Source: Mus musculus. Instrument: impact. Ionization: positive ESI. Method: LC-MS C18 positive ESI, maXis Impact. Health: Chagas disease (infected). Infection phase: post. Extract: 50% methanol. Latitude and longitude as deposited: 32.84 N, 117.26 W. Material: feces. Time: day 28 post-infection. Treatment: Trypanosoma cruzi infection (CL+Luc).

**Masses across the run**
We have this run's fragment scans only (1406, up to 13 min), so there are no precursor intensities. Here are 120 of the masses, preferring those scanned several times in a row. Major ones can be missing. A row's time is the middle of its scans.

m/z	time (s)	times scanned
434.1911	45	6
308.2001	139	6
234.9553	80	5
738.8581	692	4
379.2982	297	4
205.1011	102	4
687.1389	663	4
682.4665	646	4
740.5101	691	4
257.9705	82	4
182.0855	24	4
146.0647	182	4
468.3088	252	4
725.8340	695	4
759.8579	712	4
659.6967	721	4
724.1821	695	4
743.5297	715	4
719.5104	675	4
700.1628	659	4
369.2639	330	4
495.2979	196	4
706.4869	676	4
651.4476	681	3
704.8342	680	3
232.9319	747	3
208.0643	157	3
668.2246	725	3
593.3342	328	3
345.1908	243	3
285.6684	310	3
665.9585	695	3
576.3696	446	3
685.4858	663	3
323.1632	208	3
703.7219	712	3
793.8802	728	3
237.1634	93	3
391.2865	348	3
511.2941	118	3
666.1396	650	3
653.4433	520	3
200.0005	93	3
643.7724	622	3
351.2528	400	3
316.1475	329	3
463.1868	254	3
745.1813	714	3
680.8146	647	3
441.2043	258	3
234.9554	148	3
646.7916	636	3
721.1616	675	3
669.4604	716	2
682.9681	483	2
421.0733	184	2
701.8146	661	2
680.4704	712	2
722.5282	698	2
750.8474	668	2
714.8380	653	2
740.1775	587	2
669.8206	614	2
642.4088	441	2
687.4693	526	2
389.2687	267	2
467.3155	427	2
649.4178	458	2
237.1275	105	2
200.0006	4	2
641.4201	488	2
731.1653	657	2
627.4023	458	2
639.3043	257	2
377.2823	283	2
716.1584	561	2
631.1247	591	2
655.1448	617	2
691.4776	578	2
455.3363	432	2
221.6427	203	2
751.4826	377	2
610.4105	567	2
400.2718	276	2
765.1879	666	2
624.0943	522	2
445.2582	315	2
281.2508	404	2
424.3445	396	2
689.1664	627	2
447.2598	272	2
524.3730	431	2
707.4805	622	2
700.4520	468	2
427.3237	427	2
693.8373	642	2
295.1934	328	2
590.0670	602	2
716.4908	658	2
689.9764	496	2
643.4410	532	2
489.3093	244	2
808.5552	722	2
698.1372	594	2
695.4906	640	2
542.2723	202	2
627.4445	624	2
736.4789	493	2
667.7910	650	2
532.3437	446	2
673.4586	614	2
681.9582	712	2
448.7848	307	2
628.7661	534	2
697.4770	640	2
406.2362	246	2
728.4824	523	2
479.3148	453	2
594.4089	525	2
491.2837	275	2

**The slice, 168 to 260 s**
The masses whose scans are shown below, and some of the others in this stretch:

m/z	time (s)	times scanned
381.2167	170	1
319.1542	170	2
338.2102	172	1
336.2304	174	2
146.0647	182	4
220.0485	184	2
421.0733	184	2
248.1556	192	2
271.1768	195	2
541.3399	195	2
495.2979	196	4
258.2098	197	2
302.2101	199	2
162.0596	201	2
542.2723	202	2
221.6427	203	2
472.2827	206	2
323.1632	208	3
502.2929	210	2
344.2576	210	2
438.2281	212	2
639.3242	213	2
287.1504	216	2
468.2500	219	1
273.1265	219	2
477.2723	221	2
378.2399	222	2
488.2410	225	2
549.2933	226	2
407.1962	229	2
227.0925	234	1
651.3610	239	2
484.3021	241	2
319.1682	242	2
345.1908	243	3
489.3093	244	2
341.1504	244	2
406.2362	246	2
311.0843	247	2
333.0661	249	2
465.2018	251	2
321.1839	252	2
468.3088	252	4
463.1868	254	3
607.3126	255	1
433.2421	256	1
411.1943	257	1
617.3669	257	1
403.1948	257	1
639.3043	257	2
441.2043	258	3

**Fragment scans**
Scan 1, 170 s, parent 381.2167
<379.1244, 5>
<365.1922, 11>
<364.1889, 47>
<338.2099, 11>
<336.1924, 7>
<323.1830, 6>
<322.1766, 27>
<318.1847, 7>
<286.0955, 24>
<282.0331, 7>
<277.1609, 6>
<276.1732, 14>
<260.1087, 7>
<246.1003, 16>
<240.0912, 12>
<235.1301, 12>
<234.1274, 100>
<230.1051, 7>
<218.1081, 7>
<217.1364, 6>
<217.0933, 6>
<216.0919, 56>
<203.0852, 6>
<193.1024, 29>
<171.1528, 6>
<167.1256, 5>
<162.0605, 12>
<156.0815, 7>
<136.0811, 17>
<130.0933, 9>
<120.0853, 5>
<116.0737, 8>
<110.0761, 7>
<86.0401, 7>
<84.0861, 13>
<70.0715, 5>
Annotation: Neutral losses: NH3 to 364.1889, HNCO to 338.2099. Ranked ion formulas (unconfirmed): C18H29N4O5+, score 0.10. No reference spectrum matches.

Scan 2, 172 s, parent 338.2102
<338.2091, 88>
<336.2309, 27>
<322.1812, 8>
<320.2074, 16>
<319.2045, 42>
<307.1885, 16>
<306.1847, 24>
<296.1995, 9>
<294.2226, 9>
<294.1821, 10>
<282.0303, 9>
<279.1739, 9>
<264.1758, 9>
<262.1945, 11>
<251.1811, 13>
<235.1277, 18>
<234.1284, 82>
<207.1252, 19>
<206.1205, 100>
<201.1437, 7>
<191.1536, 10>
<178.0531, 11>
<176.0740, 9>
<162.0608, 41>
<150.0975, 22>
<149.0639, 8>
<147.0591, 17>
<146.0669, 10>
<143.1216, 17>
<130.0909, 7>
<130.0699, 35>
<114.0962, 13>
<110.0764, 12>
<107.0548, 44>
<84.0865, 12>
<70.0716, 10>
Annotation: Neutral losses: CH4O to 306.1847. Formula: undetermined. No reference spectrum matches.

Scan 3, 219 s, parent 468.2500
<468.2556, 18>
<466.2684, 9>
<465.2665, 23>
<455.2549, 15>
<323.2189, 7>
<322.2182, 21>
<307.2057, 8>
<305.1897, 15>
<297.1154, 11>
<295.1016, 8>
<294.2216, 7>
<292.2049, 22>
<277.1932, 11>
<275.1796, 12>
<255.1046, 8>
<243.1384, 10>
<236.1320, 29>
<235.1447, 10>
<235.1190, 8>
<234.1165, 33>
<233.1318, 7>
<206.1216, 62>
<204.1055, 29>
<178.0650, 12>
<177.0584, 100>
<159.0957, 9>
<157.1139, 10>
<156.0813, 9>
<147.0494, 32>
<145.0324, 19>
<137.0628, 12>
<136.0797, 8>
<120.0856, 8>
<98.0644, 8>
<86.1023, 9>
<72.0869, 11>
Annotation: [M+H]+ of C26H33N3O5; a weak lead is COc1cc(C=CC(=O)NCCCNCCCCNC(=O)C=Cc2ccc(O)cc2)ccc1O or something close to it. (p = 0.51).
Peaks: m/z 468.2556 precursor; m/z 322.2182 C22H28NO+; m/z 297.1154 C18H17O4+; m/z 292.2049 C16H26N3O2+; m/z 277.1932 C16H25N2O2+; m/z 255.1046 C16H15O3+; m/z 243.1384 C16H19O2+; m/z 235.1447 C13H19N2O2+; m/z 178.0650 C13H8N+; m/z 156.0813 C11H10N+
Structure candidates for C26H33N3O5 [M+H]+, most likely first: COc1cc(C=CC(=O)NCCCNCCCCNC(=O)C=Cc2ccc(O)cc2)ccc1O (0.08); COc1cc(C=CC(=O)NCCCN(CCCCN)C(=O)C=Cc2ccc(O)cc2)ccc1O (0.04); COc1cc(C=CC(=O)N(CCCCNCCCN)C(=O)C=Cc2ccc(O)cc2)ccc1O (in silico) (0.04); COc1cc(C=CC(=O)NCCCCN(CCCN)C(=O)C=Cc2ccc(O)cc2)ccc1O (0.04); COc1cc(C=CC(=O)N(CCCCN)CCCNC(=O)C=Cc2ccc(O)cc2)ccc1O (0.04); none of these (0.76)

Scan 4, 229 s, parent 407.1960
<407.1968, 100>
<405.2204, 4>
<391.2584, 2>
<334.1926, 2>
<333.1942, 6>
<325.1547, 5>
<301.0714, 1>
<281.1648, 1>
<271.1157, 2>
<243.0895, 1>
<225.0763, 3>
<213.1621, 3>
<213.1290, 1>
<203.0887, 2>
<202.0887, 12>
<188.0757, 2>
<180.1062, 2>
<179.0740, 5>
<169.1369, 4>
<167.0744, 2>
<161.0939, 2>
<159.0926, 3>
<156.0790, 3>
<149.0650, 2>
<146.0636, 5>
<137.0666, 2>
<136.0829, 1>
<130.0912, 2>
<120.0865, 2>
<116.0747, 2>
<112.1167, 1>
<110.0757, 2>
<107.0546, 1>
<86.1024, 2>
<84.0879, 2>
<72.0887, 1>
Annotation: Likely formula C22H28N2O4 ([M+Na]+, ion C22H28N2NaO4+). Another ion of the same compound would help confirm this. (p = 0.72).
Peaks: m/z 407.1968 precursor; m/z 333.1942 C20H26N2NaO+ (loss of C2H2O3); m/z 271.1157 C20H15O+; m/z 243.0895 C15H12N2Na+; m/z 213.1290 C15H17O+; m/z 202.0887 C12H12NO2+; m/z 159.0926 C10H11N2+; m/z 156.0790 C9H11NNa+

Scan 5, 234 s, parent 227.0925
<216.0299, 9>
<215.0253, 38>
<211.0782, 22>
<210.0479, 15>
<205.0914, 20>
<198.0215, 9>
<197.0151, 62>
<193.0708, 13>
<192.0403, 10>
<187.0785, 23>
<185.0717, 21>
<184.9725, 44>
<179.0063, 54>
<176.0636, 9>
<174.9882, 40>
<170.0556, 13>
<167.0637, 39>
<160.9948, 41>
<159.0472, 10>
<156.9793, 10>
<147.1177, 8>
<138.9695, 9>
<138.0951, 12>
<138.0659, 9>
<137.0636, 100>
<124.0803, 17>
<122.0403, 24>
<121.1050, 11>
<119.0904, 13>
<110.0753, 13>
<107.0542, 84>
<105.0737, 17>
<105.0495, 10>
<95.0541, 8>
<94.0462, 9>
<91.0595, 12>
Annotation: Formula: undetermined. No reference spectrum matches.

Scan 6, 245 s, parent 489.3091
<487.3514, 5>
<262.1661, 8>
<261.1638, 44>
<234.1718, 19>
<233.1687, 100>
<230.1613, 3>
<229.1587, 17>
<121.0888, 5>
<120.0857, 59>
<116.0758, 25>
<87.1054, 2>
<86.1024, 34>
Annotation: Likely formula C26H40N4O5 ([M+H]+, ion C26H41N4O5+). Much of the strong signal is not assigned to this ion.

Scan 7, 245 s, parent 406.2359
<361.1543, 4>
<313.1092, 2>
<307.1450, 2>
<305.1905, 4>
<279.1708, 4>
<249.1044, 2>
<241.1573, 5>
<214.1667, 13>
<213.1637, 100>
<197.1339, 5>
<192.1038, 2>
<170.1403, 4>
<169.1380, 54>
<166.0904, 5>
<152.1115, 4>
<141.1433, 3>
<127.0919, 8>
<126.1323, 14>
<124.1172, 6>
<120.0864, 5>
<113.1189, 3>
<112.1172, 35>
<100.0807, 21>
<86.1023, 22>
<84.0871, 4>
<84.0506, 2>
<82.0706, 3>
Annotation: Ion formula probably C21H32N3O5+. This scan alone may not settle the call. Much of the strong signal is not assigned to this ion.

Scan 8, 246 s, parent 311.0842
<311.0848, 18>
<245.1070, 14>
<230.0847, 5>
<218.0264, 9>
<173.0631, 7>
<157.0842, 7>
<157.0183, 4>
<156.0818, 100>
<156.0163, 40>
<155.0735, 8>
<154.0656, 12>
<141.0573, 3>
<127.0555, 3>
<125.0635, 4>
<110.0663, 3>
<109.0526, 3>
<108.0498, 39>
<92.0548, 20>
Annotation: Likely Sulfadimethoxine, COc1cc(NS(=O)(=O)c2ccc(N)cc2)nc(OC)n1 (C12H14N4O4S, [M+H]+). (p = 0.79).
Peaks: m/z 311.0848 precursor; m/z 245.1070 C12H13N4O2+ (loss of H2O2S); m/z 173.0631 C8H13O2S+; m/z 156.0818 C11H10N+; m/z 108.0498 C3H10NOS+; m/z 92.0548 C3H10NS+
Structure candidates for C12H14N4O4S [M+H]+, most likely first: Sulfadimethoxine, COc1cc(NS(=O)(=O)c2ccc(N)cc2)nc(OC)n1 (0.79); sulphamoprine, COc1cc(OC)nc(NS(=O)(=O)c2ccc(N)cc2)n1 (0.09); Sulfadoxine, COc1ncnc(NS(=O)(=O)c2ccc(N)cc2)c1OC (0.05); none of these (0.07)

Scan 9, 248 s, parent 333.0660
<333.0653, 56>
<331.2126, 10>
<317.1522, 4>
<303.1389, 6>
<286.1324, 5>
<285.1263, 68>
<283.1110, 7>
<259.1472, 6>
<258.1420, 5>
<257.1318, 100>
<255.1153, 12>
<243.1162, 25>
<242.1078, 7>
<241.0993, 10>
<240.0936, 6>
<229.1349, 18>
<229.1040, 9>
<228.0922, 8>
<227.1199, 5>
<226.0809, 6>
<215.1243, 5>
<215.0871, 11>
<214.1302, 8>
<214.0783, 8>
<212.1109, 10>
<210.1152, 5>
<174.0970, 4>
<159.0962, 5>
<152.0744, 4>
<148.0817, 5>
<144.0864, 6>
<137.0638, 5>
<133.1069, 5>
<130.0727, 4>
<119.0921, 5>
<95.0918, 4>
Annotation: Elutes with scan 8, and together they fit one molecule, C12H14N4O4S, as [M+H]+ there and [M+Na]+ here. That would make the ion C12H14N4NaO4S+.

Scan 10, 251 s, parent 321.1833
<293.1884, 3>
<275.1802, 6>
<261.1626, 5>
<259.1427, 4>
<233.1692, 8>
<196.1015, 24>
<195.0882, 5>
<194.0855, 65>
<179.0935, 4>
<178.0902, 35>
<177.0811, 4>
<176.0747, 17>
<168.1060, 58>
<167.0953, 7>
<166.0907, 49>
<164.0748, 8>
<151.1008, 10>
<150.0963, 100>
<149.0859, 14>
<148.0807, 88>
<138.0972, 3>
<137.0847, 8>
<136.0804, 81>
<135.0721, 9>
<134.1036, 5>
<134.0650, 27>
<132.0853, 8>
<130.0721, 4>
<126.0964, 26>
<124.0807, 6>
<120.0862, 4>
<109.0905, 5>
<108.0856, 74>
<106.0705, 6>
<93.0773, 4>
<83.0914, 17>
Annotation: Ranked ion formulas (unconfirmed): C14H29N2O4S+, score 0.18. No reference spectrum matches.

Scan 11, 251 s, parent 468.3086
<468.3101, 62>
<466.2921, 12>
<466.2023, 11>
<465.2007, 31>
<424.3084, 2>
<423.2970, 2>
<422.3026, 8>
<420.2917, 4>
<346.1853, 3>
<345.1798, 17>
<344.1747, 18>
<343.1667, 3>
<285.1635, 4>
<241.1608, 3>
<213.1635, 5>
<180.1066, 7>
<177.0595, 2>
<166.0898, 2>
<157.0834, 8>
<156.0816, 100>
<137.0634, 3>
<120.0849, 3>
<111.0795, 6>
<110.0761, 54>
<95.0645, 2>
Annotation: Ion formula probably C24H42N3O6+. This scan alone may not settle the call.

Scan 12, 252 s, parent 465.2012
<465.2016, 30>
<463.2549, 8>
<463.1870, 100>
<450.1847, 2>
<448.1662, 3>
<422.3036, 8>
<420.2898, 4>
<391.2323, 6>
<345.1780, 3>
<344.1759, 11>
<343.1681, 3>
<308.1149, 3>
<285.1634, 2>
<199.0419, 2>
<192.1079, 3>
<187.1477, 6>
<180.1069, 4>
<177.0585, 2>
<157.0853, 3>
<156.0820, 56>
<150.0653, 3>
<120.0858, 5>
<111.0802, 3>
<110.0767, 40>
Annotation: The ion is C24H30N2NaO6+. Another ion of the same compound would help confirm this.

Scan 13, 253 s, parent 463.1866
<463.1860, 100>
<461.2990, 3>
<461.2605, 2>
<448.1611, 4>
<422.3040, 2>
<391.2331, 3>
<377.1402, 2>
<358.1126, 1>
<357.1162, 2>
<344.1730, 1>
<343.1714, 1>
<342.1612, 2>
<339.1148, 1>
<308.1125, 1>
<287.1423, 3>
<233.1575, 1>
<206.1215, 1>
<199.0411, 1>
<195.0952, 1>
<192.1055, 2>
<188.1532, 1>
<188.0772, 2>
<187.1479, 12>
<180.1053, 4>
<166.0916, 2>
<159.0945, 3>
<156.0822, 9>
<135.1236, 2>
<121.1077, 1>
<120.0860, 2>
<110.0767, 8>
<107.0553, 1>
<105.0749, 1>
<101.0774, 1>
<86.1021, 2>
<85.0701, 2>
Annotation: The ion is C24H28N2NaO6+. Another ion of the same compound would help confirm this.

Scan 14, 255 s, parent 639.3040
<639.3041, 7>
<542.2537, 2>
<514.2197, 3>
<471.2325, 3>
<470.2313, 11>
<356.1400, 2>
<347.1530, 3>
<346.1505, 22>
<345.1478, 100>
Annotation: Likely formula C33H42N4O9 ([M+H]+, ion C33H43N4O9+). (p = 0.77) Likely class: Tetrapyrroles and derivatives.

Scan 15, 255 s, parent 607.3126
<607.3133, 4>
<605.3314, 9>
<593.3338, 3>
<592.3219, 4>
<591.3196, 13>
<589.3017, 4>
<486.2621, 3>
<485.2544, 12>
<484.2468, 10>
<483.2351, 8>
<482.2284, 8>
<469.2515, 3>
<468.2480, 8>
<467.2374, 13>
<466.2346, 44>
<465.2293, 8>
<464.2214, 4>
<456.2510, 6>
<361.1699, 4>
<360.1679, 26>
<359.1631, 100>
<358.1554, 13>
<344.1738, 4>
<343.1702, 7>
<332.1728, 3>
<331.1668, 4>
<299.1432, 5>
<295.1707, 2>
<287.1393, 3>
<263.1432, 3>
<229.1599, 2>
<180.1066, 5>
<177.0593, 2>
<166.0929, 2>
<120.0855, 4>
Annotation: Ion formula probably C33H43N4O7+. (p = 0.69).
Peaks: m/z 607.3133 precursor; m/z 589.3017 C33H41N4O6+ (loss of H2O); m/z 483.2351 C30H31N2O4+; m/z 482.2284 C26H32N3O6+; m/z 468.2480 C26H34N3O5+; m/z 466.2346 C26H32N3O5+; m/z 465.2293 C28H33O6+; m/z 456.2510 C25H34N3O5+; m/z 358.1554 C22H20N3O2+

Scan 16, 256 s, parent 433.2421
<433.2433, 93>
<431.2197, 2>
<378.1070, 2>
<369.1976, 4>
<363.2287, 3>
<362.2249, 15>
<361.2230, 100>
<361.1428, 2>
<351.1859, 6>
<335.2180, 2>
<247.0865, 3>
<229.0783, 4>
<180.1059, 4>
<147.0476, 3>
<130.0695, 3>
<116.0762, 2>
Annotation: Tentatively CCCCOCCOCCOCCOCCOCCOCCOCCC(=O)O (C19H38O9, [M+Na]+). This scan alone may not settle the call. (p = 0.61).
Structure candidates for C19H38O9 [M+Na]+, most likely first: CCCCOCCOCCOCCOCCOCCOCCOCCC(=O)O (0.61); none of these (0.39)

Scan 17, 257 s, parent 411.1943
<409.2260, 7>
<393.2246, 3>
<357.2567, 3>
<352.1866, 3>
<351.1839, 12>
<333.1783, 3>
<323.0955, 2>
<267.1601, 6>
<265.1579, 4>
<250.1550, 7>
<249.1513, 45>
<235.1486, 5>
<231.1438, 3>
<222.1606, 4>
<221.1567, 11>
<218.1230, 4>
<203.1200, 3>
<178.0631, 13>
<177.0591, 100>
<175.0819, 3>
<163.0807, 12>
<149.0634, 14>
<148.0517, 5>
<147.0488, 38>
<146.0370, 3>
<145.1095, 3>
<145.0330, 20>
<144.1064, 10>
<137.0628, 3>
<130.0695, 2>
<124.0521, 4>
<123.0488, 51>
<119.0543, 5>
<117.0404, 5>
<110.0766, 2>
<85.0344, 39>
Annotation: The ion is C23H27N2O5+. This scan alone may not settle the call.

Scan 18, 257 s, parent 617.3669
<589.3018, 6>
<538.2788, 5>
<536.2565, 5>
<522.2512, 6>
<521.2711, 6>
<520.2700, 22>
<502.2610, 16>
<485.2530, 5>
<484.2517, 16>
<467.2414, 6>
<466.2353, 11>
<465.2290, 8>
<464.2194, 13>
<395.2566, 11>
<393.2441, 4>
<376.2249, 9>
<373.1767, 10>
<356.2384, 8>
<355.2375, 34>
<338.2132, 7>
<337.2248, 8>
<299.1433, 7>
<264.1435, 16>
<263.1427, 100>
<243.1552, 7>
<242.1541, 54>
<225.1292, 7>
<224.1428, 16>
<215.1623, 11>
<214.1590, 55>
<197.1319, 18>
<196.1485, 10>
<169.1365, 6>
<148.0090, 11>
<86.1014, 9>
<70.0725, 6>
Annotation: Likely formula C31H48N6O7 ([M+H]+, ion C31H49N6O7+). This scan alone may not settle the call. (p = 0.88).
Peaks: m/z 466.2353 C21H32N5O7+; m/z 464.2194 C21H30N5O7+; m/z 338.2132 C22H28NO2+; m/z 225.1292 C16H17O+; m/z 214.1590 C15H20N+; m/z 197.1319 C15H17+

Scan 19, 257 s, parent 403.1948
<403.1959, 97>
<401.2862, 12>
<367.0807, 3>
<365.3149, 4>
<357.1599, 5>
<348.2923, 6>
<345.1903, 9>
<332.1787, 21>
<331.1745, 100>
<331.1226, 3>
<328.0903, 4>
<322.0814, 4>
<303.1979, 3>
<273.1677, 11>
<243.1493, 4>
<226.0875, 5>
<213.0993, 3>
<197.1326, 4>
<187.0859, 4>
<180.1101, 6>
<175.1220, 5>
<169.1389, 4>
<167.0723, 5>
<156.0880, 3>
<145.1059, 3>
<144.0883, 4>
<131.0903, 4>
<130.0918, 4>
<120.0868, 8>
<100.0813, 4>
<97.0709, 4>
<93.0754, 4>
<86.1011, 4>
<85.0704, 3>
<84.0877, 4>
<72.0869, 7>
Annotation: Likely formula C17H32O9 ([M+Na]+, ion C17H32NaO9+). This scan alone may not settle the call. (p = 0.77).
Peaks: m/z 403.1959 precursor; m/z 273.1677 C12H26NaO5+; m/z 167.0723 C9H11O3+
Structure candidates for C17H32O9 [M+Na]+, most likely first: C=CCOCCOCCOCCOCCOCCOCCOCC(=O)O (0.17); C=COCCOCCOCCOCCOCCOCCOCCC(=O)O (0.11); C=CC(=O)OCCOCCOCCOCCOCCOCCOCCO (0.03); none of these (0.69)

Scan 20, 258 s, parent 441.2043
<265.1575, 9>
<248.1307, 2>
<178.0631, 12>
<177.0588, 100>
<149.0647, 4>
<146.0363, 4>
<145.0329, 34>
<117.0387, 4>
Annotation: Level 2: Diferuloyl putrescine | C24H28N2O6 | [M+H]+ | COc1cc(C=CC(=O)NCCCCNC(=O)C=Cc2ccc(O)c(OC)c2)ccc1O.
Peaks: m/z 265.1575 C14H21N2O3+; m/z 248.1307 C14H18NO3+

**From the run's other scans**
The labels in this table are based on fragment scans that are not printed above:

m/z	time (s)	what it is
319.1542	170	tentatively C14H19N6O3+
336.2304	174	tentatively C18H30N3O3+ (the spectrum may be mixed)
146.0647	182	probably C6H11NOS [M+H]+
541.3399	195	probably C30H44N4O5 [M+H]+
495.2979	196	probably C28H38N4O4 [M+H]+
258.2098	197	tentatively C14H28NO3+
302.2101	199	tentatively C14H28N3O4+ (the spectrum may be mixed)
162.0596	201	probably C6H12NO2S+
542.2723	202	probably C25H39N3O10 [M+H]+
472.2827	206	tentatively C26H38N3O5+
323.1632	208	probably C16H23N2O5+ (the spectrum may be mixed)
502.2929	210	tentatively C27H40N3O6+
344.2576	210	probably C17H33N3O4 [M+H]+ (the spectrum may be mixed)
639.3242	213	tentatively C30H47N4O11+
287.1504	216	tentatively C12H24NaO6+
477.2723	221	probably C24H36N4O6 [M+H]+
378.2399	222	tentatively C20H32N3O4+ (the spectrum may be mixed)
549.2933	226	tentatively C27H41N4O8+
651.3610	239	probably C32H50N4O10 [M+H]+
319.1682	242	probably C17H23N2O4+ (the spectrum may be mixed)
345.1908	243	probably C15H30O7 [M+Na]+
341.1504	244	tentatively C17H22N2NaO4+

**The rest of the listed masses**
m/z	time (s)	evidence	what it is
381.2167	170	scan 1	unlabelled
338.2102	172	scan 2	unlabelled
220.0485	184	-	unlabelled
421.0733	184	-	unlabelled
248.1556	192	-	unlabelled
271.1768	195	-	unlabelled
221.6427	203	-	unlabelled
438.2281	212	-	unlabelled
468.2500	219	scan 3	tentatively COc1cc(C=CC(=O)NCCCNCCCCNC(=O)C=Cc2ccc(O)cc2)ccc1O or an isomer, C26H33N3O5 [M+H]+
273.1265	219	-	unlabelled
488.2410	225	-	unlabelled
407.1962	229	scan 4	probably C22H28N2O4 [M+Na]+
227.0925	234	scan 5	unlabelled
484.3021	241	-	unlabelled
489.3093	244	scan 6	probably C26H40N4O5 [M+H]+ (the spectrum may be mixed)
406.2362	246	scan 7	tentatively C21H32N3O5+ (the spectrum may be mixed)
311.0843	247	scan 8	likely Sulfadimethoxine, C12H14N4O4S [M+H]+, often an added standard
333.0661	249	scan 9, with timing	probably [M+Na]+ of the molecule that gives 311.0843 (likely Sulfadimethoxine), often an added standard
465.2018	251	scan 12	probably C24H30N2NaO6+
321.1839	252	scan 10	unlabelled
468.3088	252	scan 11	tentatively C24H42N3O6+
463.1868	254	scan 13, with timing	probably [M+Na]+ of the molecule that gives 441.2043 (putatively Diferuloyl putrescine)
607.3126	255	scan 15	tentatively C33H43N4O7+
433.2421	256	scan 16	tentatively CCCCOCCOCCOCCOCCOCCOCCOCCC(=O)O, C19H38O9 [M+Na]+, usually a lab contaminant
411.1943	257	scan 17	probably C23H27N2O5+
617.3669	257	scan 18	probably C31H48N6O7 [M+H]+
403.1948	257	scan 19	probably C17H32O9 [M+Na]+
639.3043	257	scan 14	probably C33H42N4O9 [M+H]+
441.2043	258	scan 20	putatively Diferuloyl putrescine, C24H28N2O6 [M+H]+

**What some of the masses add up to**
- At 247 s, 2 masses probably come from one molecule, likely Sulfadimethoxine (C12H14N4O4S), often an added standard: 311.0843 [M+H]+ and 333.0661 [M+Na]+.
- At 258 s, 2 masses probably come from one molecule, putatively Diferuloyl putrescine (C24H28N2O6): 441.2043 [M+H]+ and 463.1868 [M+Na]+.